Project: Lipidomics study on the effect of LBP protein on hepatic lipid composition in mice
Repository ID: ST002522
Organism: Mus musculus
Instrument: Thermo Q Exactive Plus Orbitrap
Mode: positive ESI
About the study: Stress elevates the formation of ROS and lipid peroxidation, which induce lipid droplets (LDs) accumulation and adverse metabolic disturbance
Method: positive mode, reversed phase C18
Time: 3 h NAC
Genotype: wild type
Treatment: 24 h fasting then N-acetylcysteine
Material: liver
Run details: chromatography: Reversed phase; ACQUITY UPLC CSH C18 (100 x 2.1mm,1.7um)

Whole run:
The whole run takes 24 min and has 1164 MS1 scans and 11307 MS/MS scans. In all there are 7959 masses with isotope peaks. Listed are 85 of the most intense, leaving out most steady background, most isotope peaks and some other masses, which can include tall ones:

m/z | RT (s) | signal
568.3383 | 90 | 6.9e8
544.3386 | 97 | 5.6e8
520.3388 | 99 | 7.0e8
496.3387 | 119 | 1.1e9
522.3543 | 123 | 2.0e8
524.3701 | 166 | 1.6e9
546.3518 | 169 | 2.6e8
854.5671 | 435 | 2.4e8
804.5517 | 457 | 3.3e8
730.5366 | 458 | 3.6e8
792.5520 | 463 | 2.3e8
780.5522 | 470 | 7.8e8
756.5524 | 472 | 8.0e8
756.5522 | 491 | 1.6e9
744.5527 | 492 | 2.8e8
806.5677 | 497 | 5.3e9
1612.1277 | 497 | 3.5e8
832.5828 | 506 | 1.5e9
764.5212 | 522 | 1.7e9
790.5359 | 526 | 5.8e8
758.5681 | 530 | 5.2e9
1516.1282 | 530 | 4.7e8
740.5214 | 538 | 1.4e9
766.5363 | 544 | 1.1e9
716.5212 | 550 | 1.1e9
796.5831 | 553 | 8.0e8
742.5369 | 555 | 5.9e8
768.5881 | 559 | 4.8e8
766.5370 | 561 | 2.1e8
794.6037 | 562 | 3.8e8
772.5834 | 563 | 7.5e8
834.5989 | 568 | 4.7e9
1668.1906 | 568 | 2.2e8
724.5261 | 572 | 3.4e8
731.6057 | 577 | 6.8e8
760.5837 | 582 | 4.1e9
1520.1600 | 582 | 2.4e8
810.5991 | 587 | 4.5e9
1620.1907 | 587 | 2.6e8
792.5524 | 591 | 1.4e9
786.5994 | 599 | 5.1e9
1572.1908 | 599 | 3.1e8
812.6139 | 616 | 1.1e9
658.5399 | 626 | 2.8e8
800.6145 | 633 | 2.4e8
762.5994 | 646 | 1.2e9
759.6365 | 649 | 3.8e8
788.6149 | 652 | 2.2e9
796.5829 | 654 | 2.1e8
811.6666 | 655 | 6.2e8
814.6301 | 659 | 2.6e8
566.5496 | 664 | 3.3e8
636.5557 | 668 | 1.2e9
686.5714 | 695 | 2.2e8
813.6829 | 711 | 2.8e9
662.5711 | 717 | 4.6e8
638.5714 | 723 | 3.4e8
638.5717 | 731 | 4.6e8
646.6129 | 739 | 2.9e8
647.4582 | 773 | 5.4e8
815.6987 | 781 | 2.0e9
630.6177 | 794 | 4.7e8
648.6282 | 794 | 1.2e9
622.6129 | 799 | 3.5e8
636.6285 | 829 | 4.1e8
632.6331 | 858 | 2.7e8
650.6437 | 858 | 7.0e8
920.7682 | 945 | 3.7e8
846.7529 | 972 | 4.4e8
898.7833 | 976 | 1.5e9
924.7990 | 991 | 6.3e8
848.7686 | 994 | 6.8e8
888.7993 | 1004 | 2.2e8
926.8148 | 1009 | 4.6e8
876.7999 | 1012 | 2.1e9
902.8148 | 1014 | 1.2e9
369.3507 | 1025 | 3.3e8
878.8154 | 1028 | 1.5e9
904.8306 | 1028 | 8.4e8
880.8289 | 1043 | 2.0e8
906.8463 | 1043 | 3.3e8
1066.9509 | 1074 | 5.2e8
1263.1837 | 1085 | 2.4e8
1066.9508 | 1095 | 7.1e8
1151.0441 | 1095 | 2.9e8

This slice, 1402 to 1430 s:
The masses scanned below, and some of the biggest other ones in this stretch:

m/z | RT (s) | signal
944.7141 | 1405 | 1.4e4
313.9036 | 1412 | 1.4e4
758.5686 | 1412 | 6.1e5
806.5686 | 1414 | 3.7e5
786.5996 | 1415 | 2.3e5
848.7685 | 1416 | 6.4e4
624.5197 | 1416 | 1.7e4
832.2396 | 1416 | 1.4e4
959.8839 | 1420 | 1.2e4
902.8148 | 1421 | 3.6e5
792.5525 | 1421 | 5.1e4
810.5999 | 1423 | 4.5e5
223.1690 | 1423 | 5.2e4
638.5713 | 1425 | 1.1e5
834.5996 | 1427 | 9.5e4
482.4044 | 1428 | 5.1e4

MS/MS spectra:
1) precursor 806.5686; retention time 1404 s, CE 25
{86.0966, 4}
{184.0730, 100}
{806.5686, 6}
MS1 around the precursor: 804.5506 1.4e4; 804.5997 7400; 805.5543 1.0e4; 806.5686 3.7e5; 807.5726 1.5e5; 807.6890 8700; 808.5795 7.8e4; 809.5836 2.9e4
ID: Lipid PC 38:6 (C46H80NO8P, [M+H]+); chains and positions are not fixed. Estimated probability 0.96.
Peak assignments: 806.5686: C46H81NO8P+ (precursor) | 184.0730: C5H15NO4P+ | 86.0966: C5H12N+

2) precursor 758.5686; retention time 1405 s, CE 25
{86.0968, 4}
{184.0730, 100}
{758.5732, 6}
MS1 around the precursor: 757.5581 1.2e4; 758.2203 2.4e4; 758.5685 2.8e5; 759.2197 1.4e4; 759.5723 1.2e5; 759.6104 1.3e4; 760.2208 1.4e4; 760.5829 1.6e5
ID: phosphatidylcholine; PC 34:2; C42H80NO8P; [M+H]+.
Peak assignments: 758.5732: C42H81NO8P+ (precursor) | 184.0730: C5H15NO4P+

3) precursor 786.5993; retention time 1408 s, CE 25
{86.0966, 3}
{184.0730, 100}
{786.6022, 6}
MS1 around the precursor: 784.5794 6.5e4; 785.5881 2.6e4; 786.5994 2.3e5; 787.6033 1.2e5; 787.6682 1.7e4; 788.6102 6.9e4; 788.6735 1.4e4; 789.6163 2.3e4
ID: Composition C44H85NO8P+; not identified further. Estimated probability 1.00.
Peak assignments: 786.6022: C44H85NO8P+ (precursor) | 184.0730: C5H15NO4P+

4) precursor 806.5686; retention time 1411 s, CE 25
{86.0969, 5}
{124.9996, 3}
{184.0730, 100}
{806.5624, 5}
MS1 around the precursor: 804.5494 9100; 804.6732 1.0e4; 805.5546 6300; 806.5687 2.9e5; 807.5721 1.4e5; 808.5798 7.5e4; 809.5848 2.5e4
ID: Lipid PC 38:6 (C46H80NO8P, [M+H]+); chains and positions are not fixed. Estimated probability 0.97.
Peak assignments: 806.5624: C46H81NO8P+ (precursor) | 184.0730: C5H15NO4P+ | 86.0969: C5H12N+

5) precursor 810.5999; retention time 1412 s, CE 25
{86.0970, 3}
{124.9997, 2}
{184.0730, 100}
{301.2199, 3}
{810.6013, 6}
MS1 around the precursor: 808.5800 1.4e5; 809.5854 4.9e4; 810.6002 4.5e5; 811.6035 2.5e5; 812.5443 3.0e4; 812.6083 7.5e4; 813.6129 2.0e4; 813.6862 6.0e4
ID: Lipid: PC 38:4 (C46H84NO8P, [M+H]+).
Peak assignments: 810.6013: C46H85NO8P+ (precursor) | 184.0730: C5H15NO4P+

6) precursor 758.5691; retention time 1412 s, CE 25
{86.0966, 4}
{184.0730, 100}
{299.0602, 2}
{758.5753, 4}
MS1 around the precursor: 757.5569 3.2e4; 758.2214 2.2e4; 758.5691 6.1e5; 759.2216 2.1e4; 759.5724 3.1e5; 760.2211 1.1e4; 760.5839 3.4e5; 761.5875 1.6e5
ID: [M+H]+ of PC 34:2, C42H80NO8P (rule-based lipid annotation).
Peak assignments: 758.5753: C42H81NO8P+ (precursor) | 184.0730: C5H15NO4P+

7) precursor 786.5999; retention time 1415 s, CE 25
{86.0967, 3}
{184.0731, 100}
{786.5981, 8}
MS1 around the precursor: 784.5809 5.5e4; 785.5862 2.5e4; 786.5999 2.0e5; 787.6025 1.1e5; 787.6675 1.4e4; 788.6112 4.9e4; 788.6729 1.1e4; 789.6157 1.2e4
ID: Fragments are those of a phosphatidylcholine. Mass fits PC 36:2, C44H84NO8P, as [M+H]+.
Peak assignments: 786.5981: C44H85NO8P+ (precursor) | 184.0731: C5H15NO4P+

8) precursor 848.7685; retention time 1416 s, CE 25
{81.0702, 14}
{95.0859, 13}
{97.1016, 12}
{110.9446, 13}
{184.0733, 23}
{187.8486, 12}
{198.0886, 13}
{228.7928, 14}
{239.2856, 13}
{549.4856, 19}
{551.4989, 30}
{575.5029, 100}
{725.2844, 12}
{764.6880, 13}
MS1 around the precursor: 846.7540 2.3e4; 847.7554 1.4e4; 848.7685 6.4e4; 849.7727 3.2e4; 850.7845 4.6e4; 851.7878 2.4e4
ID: Ion C53H102NO6+, likely [M+NH4]+ of C53H98O6; structure open. Estimated probability 0.92.
Peak assignments: 575.5029: C37H67O4+ | 198.0886: C10H14O4+• | 97.1016: C7H13+ | 95.0859: C7H11+ | 81.0702: C6H9+

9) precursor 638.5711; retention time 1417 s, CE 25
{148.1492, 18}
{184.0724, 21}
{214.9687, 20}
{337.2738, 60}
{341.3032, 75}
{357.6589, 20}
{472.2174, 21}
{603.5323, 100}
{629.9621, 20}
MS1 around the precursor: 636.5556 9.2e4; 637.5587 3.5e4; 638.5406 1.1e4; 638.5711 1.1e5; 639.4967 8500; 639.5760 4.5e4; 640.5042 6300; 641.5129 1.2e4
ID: DG 18:0_18:2, C39H72O5, [M+NH4]+; diacylglycerol by its class-specific fragments.
Peak assignments: 337.2738: C21H37O3+

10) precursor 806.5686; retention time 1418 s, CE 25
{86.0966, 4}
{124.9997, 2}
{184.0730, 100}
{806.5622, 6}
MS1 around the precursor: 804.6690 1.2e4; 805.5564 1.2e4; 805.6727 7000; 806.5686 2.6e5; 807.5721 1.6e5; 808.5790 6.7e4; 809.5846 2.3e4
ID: Lipid: PC 38:6 (C46H80NO8P, [M+H]+).
Peak assignments: 806.5622: C46H81NO8P+ (precursor) | 184.0730: C5H15NO4P+

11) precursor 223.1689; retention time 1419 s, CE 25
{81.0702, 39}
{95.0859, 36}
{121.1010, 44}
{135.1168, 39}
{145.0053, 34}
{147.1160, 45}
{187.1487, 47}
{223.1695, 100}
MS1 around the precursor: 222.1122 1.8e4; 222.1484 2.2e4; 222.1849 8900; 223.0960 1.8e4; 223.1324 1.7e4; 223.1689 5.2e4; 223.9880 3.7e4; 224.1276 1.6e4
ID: Composition C14H23O2+; not identified further. Estimated probability 0.98.
Peak assignments: 223.1695: C14H23O2+ (precursor) | 187.1487: C14H19+ | 135.1168: C10H15+ | 121.1010: C9H13+ | 95.0859: C7H11+ | 81.0702: C6H9+
Candidates for C14H22O2 [M+H]+, with the chance of each: CC1(C)C2CCC3(C)C(C2)C(=O)CCC13O (0.14) | Norketoagarofuran, CC1(C)OC23CC1CCC2(C)CCCC3=O (0.12) | 3,3,8-trimethyl-4-oxatricyclo[6.3.1.01,5]dodecan-12-one, CC1(C)CC23CCCC(C)(CCC2O1)C3=O (0.07) | none of these (0.67)

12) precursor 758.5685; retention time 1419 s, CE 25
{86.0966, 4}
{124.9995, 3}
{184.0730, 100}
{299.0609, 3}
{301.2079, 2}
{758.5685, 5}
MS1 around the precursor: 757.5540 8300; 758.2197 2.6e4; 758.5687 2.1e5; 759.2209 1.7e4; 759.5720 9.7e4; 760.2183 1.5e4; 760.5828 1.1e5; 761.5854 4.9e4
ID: Lipid: PC 34:2 (C42H80NO8P, [M+H]+).
Peak assignments: 758.5685: C42H81NO8P+ (precursor) | 184.0730: C5H15NO4P+

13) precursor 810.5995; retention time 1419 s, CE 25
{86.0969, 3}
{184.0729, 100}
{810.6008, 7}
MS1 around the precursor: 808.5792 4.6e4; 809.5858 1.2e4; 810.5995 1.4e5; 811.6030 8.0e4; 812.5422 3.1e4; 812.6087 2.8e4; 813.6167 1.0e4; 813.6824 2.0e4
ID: Ion C46H85NO8P+, likely [M+H]+ of C46H84NO8P; structure open. Estimated probability 1.00. Likely class: Glycerophospholipids.
Peak assignments: 810.6008: C46H85NO8P+ (precursor) | 184.0729: C5H15NO4P+

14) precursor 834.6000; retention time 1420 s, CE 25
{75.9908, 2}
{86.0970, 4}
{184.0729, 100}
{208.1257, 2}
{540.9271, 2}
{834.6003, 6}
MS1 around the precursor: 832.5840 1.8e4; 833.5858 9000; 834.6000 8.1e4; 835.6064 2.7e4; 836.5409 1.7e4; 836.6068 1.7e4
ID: Lipid: PC 40:6 (C48H84NO8P, [M+H]+).
Peak assignments: 834.6003: C48H85NO8P+ (precursor) | 184.0729: C5H15NO4P+ | 86.0970: C5H12N+

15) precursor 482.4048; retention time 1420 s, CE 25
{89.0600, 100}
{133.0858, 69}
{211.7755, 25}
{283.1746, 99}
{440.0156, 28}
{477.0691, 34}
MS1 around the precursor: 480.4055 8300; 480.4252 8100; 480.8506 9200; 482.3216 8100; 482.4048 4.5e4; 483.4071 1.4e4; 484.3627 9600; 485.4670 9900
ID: Ion C25H56NO7+, likely [M+NH4]+ of C25H52O7; structure open. Estimated probability 0.96.
Peak assignments: 283.1746: C12H27O7+

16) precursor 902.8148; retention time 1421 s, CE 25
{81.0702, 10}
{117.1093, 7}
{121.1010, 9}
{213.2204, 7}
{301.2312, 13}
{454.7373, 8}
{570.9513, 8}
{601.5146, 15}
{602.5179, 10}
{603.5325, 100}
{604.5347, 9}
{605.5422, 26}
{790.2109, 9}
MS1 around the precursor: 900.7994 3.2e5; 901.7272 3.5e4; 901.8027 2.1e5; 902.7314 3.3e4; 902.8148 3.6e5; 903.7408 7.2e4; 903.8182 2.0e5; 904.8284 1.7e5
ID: Level 3: TG 54:3 | C57H104O6 | [M+NH4]+. Only the total of carbons and double bonds is known.
Peak assignments: 602.5179: C38H68NO4+ | 121.1010: C9H13+ | 81.0702: C6H9+

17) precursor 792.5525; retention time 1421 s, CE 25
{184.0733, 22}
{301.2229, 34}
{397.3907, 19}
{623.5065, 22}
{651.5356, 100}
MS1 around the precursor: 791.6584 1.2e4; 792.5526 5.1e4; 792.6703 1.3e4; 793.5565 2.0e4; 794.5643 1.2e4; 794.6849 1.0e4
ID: Composition C45H79NO8P+; not identified further. Estimated probability 0.90.
Peak assignments: 651.5356: C43H71O4+ | 623.5065: C41H67O4+ | 184.0733: C5H15NO4P+

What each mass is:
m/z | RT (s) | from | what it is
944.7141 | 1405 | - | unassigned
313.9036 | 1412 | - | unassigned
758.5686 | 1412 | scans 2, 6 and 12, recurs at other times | PC 34:2, C42H80NO8P [M+H]+ (perhaps background, or a peak's tail)
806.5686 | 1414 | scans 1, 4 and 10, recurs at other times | PC 38:6, C46H80NO8P [M+H]+ (perhaps background, or a peak's tail)
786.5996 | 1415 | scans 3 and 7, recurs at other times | PC 36:2, C44H84NO8P [M+H]+ (perhaps background, or a peak's tail)
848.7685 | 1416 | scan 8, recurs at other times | probably C53H98O6 [M+NH4]+ (perhaps background, or a peak's tail)
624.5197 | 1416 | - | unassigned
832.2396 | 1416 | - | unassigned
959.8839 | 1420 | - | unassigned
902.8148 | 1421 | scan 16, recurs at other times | TG 54:3, C57H104O6 [M+NH4]+ (perhaps background, or a peak's tail)
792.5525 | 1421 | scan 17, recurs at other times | C45H79NO8P+ (perhaps background, or a peak's tail)
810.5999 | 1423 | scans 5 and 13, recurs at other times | PC 38:4, C46H84NO8P [M+H]+ (perhaps background, or a peak's tail)
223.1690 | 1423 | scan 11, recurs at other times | C14H23O2+ (perhaps background, or a peak's tail)
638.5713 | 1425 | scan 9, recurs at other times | DG 18:0_18:2, C39H72O5 [M+NH4]+ (perhaps background, or a peak's tail)
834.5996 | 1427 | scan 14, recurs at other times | PC 40:6, C48H84NO8P [M+H]+ (perhaps background, or a peak's tail)
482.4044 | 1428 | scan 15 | probably C25H52O7 [M+NH4]+